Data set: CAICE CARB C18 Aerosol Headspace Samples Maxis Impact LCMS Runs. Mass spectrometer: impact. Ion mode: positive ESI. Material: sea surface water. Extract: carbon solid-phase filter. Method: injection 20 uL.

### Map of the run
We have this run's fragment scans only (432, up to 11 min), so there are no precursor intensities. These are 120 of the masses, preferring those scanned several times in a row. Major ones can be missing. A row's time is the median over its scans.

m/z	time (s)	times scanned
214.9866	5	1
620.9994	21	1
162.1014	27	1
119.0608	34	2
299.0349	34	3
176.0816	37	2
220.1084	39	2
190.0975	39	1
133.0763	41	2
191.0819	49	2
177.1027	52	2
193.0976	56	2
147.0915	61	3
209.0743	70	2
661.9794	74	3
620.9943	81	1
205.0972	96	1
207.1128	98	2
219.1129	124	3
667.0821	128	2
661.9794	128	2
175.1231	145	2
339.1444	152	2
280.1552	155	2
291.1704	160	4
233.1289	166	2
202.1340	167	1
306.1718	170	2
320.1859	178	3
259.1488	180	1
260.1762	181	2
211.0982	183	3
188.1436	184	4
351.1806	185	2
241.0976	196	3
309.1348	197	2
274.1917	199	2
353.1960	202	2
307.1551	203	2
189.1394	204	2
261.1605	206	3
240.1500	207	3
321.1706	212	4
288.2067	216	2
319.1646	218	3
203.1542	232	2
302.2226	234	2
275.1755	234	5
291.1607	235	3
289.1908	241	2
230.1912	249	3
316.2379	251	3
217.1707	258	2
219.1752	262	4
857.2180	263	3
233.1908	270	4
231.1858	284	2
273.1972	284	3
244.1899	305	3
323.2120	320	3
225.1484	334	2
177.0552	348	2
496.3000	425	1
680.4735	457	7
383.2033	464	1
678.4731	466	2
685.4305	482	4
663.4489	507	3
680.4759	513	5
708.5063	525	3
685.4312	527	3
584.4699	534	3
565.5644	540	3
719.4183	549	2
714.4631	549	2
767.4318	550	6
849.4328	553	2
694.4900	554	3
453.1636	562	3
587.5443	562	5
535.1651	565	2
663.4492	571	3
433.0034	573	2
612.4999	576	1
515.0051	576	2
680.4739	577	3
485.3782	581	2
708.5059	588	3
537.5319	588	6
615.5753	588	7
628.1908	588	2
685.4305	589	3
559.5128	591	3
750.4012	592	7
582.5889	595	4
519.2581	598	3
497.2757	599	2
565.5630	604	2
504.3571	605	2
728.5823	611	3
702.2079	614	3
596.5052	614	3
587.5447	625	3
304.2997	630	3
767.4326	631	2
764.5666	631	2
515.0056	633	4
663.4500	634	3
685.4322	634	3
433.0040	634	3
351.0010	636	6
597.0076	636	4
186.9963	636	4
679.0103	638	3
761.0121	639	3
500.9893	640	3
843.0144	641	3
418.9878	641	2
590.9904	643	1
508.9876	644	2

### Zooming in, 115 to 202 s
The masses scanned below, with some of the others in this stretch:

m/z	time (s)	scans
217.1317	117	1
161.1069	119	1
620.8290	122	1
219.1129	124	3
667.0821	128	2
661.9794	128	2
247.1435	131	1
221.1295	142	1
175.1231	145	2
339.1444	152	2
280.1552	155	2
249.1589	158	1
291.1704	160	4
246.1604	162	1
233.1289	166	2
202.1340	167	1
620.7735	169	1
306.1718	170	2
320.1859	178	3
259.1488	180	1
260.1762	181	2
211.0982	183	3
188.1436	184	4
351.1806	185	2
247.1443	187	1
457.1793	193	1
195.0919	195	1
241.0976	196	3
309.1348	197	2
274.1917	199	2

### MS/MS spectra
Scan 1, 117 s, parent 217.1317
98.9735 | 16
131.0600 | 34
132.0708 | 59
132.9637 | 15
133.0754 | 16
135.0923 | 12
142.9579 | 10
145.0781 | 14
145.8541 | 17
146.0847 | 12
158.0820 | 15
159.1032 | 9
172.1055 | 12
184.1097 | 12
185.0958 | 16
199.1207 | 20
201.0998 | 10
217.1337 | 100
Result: Ion formula probably C13H17N2O+.

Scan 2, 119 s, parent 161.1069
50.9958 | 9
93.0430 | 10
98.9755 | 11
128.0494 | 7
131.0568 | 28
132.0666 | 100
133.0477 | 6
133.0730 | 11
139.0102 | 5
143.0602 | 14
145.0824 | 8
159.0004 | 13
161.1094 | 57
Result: [M+H]+ of C10H12N2, probably 2-propyl-1H-benzimidazole, CCCc1nc2ccccc2[nH]1. A better scan would help confirm this. (p = 0.76).
Fragment ions: 93.0430 C5H5N2+ loss of C5H8
Structure candidates for C10H12N2 [M+H]+, most likely first: 2-propyl-1H-benzimidazole, CCCc1nc2ccccc2[nH]1 0.76 | something else 0.24

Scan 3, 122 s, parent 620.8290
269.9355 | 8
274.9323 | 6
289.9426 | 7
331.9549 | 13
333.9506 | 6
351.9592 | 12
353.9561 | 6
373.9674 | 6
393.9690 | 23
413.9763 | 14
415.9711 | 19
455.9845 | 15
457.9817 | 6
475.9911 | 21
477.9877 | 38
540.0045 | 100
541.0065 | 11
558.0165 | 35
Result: Likely inorganic or metal-containing ion. (p = 0.80)

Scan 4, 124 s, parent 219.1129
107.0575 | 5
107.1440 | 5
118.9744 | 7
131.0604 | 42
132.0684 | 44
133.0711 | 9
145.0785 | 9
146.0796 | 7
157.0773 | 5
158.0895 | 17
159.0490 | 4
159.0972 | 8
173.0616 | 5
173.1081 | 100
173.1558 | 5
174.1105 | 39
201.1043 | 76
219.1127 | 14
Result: Tentatively 5-(1H-benzimidazol-2-yl)pentanoic acid, O=C(O)CCCCc1nc2ccccc2[nH]1 (C12H14N2O2, [M+H]+). (p = 0.52).
Fragment ions: 131.0604 C8H7N2+ loss of C4H8O2 | 157.0773 C10H9N2+ loss of C2H6O2 | 173.0616 C11H9O2+ loss of CH6N2 | 173.1081 C11H13N2+ loss of CH2O2 | 201.1043 C12H13N2O+ loss of H2O | 219.1127 precursor
Structure candidates for C12H14N2O2 [M+H]+, most likely first: 5-(1H-benzimidazol-2-yl)pentanoic acid, O=C(O)CCCCc1nc2ccccc2[nH]1 0.52 | 5-pyrazolo[1,5-a]pyridin-2-ylpentanoic acid, O=C(O)CCCCc1cc2ccccn2n1 0.03 | something else 0.45

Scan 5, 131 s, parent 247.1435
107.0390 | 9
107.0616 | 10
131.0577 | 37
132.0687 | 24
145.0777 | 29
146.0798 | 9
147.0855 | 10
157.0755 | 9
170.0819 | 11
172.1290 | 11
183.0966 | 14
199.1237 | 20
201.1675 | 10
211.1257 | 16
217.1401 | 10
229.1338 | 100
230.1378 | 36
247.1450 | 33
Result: Ion formula probably C14H19N2O2+. (p = 0.83).
Fragment ions: 107.0616 C6H7N2+ | 145.0777 C9H9N2+ | 157.0755 C10H9N2+ loss of C4H10O2 | 199.1237 C13H15N2+ loss of CH4O2 | 229.1338 C14H17N2O+ loss of H2O | 247.1450 precursor

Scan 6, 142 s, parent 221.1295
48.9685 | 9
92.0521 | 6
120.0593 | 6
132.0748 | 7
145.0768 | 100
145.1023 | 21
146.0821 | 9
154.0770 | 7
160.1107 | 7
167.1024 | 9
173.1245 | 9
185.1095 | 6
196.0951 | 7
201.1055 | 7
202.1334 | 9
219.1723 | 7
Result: Candidate ion formulas, none certain: C12H17N2O2+ 0.14.

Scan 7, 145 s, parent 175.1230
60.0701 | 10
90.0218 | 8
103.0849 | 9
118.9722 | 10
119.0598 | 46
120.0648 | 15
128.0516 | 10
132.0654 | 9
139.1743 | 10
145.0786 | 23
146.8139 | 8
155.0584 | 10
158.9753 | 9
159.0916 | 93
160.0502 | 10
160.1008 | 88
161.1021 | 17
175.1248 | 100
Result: Likely formula C11H14N2 ([M+H]+, ion C11H15N2+). A better scan would help confirm this. (p = 0.85).
Fragment ions: 119.0598 C7H7N2+ loss of C4H8 | 159.0916 C10H11N2+ loss of CH4 | 175.1248 precursor
Structure candidates for C11H14N2 [M+H]+, most likely first: 2-tert-butyl-1H-benzimidazole, CC(C)(C)c1nc2ccccc2[nH]1 0.30 | 2-tert-butyl-1H-pyrrolo[2,3-b]pyridine, CC(C)(C)c1cc2cccnc2[nH]1 0.04 | something else 0.66

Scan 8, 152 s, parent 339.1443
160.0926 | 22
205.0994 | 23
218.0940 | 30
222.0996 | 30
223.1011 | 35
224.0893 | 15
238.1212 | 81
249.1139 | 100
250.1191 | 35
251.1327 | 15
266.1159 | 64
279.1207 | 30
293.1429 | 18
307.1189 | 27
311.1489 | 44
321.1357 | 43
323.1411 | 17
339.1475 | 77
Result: Losses from the precursor: H2O to 321.1357, CO to 311.1489, CH4O to 307.1189, CH2O2 to 293.1429. Candidate ion formulas, none certain: C18H19N4O3+ 0.54. If right, neutral C18H18N4O3, [M+H]+. Under C18H19N4O3+: assigned product ions: 321.1357 C18H17N4O2+, 311.1489 C17H19N4O2+, 307.1189 C17H15N4O2+, 293.1429 C17H17N4O+, 266.1159 C17H16NO2+, 249.1139 C15H13N4+.

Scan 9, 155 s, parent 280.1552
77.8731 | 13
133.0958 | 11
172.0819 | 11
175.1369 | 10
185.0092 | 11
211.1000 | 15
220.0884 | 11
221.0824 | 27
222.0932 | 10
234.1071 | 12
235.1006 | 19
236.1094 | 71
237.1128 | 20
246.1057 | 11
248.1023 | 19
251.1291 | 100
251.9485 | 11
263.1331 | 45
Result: Losses from the precursor: C2H7N to 235.1006, C3H9N to 221.0824. Fragments with one fitting formula: 133.0958 C5H13N2O2+. Candidate ion formulas, none certain: C15H23ClN3+ 0.18; C12H26NO4S+ 0.10.

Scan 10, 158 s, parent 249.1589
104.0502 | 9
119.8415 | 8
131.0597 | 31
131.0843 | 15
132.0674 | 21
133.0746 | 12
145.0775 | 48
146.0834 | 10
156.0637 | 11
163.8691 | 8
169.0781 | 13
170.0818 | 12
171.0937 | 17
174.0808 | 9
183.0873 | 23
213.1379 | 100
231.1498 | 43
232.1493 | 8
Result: Ion formula probably C14H21N2O2+. Another ion of the same compound would help confirm this. (p = 0.77).
Fragment ions: 104.0502 C7H6N+ | 131.0597 C8H7N2+ | 131.0843 C10H11+ | 133.0746 C8H9N2+ | 145.0775 C9H9N2+ | 171.0937 C11H11N2+ | 213.1379 C14H17N2+ loss of 2 H2O | 231.1498 C14H19N2O+ loss of H2O

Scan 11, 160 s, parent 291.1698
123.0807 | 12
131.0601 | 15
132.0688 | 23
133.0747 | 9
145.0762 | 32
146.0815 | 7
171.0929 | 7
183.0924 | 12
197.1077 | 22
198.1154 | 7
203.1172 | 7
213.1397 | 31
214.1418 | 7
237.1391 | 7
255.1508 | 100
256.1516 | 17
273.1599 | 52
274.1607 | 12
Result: Likely formula C16H22N2O3 ([M+H]+, ion C16H23N2O3+). (p = 0.86).
Fragment ions: 123.0807 C8H11O+ | 131.0601 C8H7N2+ | 145.0762 C9H9N2+ | 171.0929 C11H11N2+ | 197.1077 C13H13N2+ | 203.1172 C12H15N2O+ loss of C4H8O2 | 213.1397 C14H17N2+ loss of C2H6O3 | 237.1391 C16H17N2+ loss of 3 H2O | 255.1508 C16H19N2O+ loss of 2 H2O | 273.1599 C16H21N2O2+ loss of H2O

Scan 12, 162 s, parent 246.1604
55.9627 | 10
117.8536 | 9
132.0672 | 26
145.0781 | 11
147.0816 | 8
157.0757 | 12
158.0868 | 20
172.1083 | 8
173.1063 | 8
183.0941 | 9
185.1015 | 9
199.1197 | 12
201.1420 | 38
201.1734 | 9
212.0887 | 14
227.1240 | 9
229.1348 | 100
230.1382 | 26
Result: Ion formula probably C14H20N3O+. Another ion of the same compound would help confirm this. (p = 0.53).
Fragment ions: 147.0816 C10H11O+ loss of C4H9N3 | 157.0757 C10H9N2+ loss of C4H11NO | 173.1063 C11H13N2+ loss of C3H7NO | 229.1348 C14H17N2O+ loss of NH3

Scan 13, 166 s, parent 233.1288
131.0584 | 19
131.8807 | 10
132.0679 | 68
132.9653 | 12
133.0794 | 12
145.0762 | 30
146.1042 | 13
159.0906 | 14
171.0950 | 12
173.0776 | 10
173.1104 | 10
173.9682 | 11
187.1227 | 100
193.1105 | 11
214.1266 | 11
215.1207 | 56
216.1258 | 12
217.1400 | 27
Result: Ion formula probably C13H17N2O2+. A better scan would help confirm this.

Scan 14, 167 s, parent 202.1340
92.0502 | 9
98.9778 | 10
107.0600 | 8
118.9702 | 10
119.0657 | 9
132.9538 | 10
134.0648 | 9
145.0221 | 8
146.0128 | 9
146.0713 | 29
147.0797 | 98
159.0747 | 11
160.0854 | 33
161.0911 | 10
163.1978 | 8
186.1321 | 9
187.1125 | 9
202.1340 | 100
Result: Ion formula probably C12H16N3+. (p = 0.57).
Fragment ions: 92.0502 C6H6N+ | 107.0600 C6H7N2+ loss of C6H9N | 146.0713 C8H8N3+ loss of C4H8 | 160.0854 C9H10N3+ loss of C3H6

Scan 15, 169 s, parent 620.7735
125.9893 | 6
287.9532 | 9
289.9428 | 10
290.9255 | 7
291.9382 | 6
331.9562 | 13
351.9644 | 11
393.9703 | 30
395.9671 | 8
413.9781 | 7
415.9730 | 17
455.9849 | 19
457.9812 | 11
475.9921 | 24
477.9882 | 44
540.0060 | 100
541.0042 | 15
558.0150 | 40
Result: Likely inorganic or metal-containing ion. (p = 0.80)

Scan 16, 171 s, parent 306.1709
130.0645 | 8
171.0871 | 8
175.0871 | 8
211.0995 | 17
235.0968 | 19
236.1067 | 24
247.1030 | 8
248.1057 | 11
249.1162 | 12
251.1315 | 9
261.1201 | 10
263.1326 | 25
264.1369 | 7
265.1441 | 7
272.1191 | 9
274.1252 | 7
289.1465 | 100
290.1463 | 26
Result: Likely formula C18H19N5 ([M+H]+, ion C18H20N5+). (p = 0.89).
Fragment ions: 130.0645 C9H8N+ | 211.0995 C12H11N4+ loss of C6H9N | 235.0968 C14H11N4+ loss of C4H9N | 249.1162 C15H13N4+ loss of C3H7N | 251.1315 C15H15N4+ loss of C3H5N | 265.1441 C16H17N4+ loss of C2H3N | 289.1465 C18H17N4+ loss of NH3

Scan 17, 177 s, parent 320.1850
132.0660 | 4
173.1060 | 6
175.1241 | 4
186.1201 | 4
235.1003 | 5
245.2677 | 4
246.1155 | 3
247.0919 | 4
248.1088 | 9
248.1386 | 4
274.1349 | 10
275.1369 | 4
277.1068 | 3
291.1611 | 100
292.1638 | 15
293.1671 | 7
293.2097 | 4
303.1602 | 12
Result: Losses from the precursor: NH3 to 303.1602. Candidate ion formulas, none certain: C18H27ClN3+ 0.32; C15H30NO4S+ 0.11.

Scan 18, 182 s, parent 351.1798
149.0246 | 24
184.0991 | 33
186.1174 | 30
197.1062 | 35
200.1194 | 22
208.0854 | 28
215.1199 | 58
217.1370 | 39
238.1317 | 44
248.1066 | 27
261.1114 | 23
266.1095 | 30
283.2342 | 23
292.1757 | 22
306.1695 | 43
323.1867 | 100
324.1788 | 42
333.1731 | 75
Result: Losses from the precursor: H2O to 333.1731, CO to 323.1867.

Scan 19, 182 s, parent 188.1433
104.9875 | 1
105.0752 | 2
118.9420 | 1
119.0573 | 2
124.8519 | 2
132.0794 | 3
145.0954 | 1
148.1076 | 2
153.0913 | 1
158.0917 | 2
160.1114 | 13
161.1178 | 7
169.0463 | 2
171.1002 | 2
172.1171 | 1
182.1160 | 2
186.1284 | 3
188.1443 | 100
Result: Likely formula C13H17N ([M+H]+, ion C13H18N+).

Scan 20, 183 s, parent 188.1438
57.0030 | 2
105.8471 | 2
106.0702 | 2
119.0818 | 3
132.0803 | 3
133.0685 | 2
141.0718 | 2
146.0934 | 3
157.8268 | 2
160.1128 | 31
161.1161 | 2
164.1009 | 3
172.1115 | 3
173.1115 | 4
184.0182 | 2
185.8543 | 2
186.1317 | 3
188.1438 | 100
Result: Likely formula C13H17N ([M+H]+, ion C13H18N+). (p = 0.79).
Fragment ions: 132.0803 C9H10N+ loss of C4H8 | 160.1128 C11H14N+ loss of C2H4 | 172.1115 C12H14N+ loss of CH4 | 188.1438 precursor
Structure candidates for C13H17N [M+H]+, most likely first: 1,2,3,4,5,6,7,8-octahydroacridine, c1c2c(nc3c1CCCC3)CCCC2 0.21 | something else 0.79

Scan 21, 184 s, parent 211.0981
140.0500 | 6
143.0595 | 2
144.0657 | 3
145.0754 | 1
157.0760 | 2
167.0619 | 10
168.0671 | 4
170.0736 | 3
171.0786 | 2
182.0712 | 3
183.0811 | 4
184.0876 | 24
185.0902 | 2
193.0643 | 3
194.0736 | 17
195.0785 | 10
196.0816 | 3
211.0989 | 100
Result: Tentatively 2,3-Phenazinediamine, Nc1cc2nc3ccccc3nc2cc1N or a related isomer (C12H10N4, [M+H]+). (p = 0.57).
Fragment ions: 140.0500 C10H6N+ loss of C2H5N3 | 143.0595 C9H7N2+ loss of C3H4N2 | 145.0754 C9H9N2+ loss of C3H2N2 | 157.0760 C10H9N2+ loss of C2H2N2 | 167.0619 C11H7N2+ loss of CH4N2 | 182.0712 C11H8N3+ loss of CH3N | 184.0876 C11H10N3+ loss of HCN | 211.0989 precursor
Structure candidates for C12H10N4 [M+H]+, most likely first: 2,3-Phenazinediamine, Nc1cc2nc3ccccc3nc2cc1N 0.47 | phenazine-2,8-diamine, Nc1ccc2nc3ccc(N)cc3nc2c1 0.05 | phenazine-2,7-diamine, Nc1ccc2nc3cc(N)ccc3nc2c1 0.05 | phenazine-1,3-diamine, Nc1cc(N)c2nc3ccccc3nc2c1 0.03 | something else 0.40

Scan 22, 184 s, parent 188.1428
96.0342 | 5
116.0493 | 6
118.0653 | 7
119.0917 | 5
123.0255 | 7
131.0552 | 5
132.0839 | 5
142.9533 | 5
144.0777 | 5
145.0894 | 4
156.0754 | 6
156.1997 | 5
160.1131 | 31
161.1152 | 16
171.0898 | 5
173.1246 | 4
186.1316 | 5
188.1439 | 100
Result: Likely formula C13H17N ([M+H]+, ion C13H18N+).

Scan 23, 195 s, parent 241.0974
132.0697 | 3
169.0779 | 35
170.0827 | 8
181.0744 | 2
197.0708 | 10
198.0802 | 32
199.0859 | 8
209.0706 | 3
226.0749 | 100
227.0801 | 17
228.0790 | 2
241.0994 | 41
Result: Likely formula C14H12N2O2 ([M+H]+, ion C14H13N2O2+). (p = 0.98).
Fragment ions: 169.0779 C11H9N2+ loss of C3H4O2 | 197.0708 C12H9N2O+ loss of C2H4O | 241.0994 precursor
Structure candidates for C14H12N2O2 [M+H]+, most likely first: 2-(1H-benzimidazol-2-yl)-6-methoxyphenol, COc1cccc(-c2nc3ccccc3[nH]2)c1O 0.22 | 4-(1H-benzimidazol-2-yl)-2-methoxyphenol, COc1cc(-c2nc3ccccc3[nH]2)ccc1O 0.12 | something else 0.66

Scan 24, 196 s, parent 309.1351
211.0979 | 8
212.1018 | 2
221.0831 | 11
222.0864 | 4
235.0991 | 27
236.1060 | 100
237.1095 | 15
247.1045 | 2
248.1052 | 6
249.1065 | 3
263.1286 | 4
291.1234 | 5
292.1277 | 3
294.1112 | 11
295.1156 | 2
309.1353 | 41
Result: Likely metal adduct ion. (p = 0.65)

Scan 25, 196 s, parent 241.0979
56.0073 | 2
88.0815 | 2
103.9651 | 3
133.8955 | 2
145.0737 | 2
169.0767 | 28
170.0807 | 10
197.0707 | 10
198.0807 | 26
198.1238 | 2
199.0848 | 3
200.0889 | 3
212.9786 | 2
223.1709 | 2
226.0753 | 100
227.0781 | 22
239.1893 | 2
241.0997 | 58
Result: Likely formula C14H12N2O2 ([M+H]+, ion C14H13N2O2+). A better scan would help confirm this. (p = 0.76).
Fragment ions: 169.0767 C11H9N2+ loss of C3H4O2 | 197.0707 C12H9N2O+ loss of C2H4O | 241.0997 precursor

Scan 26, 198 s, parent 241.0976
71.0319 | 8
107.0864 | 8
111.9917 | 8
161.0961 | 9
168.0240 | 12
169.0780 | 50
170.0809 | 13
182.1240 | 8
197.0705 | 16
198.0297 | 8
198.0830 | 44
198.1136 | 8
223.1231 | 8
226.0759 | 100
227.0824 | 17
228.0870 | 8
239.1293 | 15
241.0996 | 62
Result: Likely formula C14H12N2O2 ([M+H]+, ion C14H13N2O2+). A better scan would help confirm this. (p = 0.75).
Fragment ions: 169.0780 C11H9N2+ loss of C3H4O2 | 197.0705 C12H9N2O+ loss of C2H4O | 227.0824 C13H11N2O2+ loss of CH2 | 241.0996 precursor

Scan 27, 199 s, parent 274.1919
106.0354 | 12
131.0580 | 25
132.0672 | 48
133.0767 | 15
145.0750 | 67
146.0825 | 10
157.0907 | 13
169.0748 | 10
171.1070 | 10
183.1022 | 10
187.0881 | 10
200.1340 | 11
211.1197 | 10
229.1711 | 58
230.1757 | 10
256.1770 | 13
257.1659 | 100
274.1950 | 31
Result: Ion formula probably C16H24N3O+. A better scan would help confirm this. (p = 0.72).
Fragment ions: 133.0767 C8H9N2+ | 145.0750 C9H9N2+ | 187.0881 C11H11N2O+ loss of C5H13N | 229.1711 C15H21N2+ loss of CH3NO | 257.1659 C16H21N2O+ loss of NH3

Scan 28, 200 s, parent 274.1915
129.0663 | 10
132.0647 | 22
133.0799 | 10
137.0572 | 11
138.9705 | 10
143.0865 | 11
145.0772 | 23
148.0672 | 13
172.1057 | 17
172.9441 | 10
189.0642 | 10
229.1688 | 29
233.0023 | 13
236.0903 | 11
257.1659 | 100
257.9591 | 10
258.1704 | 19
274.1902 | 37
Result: Likely formula C16H23N3O ([M+H]+, ion C16H24N3O+). A better scan would help confirm this. (p = 0.75).
Fragment ions: 143.0865 C11H11+ | 145.0772 C9H9N2+ | 229.1688 C15H21N2+ loss of CH3NO | 257.1659 C16H21N2O+ loss of NH3 | 274.1902 precursor

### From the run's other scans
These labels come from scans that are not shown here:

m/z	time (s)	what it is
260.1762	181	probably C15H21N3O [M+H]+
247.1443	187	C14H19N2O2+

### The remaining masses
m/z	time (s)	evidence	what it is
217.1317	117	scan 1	tentatively C13H17N2O+
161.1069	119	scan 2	likely 2-propyl-1H-benzimidazole, C10H12N2 [M+H]+
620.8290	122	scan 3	probably an inorganic or metal-containing ion
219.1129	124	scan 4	tentatively 5-(1H-benzimidazol-2-yl)pentanoic acid, C12H14N2O2 [M+H]+
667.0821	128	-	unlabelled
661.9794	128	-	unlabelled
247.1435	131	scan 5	tentatively C14H19N2O2+
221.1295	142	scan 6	unlabelled
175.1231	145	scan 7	probably C11H14N2 [M+H]+
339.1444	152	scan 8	unlabelled
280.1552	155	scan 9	unlabelled
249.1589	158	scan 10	tentatively C14H21N2O2+
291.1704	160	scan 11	probably C16H22N2O3 [M+H]+
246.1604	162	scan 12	tentatively C14H20N3O+
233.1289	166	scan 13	tentatively C13H17N2O2+
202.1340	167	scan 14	tentatively C12H16N3+
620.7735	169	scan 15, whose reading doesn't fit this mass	unlabelled
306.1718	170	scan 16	probably C18H19N5 [M+H]+
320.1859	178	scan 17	unlabelled
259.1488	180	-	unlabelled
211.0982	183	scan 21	tentatively 2,3-Phenazinediamine or an isomer, C12H10N4 [M+H]+
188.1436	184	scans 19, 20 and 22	probably C13H17N [M+H]+
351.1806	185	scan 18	unlabelled
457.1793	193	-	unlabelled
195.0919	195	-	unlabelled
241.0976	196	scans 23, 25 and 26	probably C14H12N2O2 [M+H]+
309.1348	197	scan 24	probably a metal adduct ion
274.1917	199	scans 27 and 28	probably C16H23N3O [M+H]+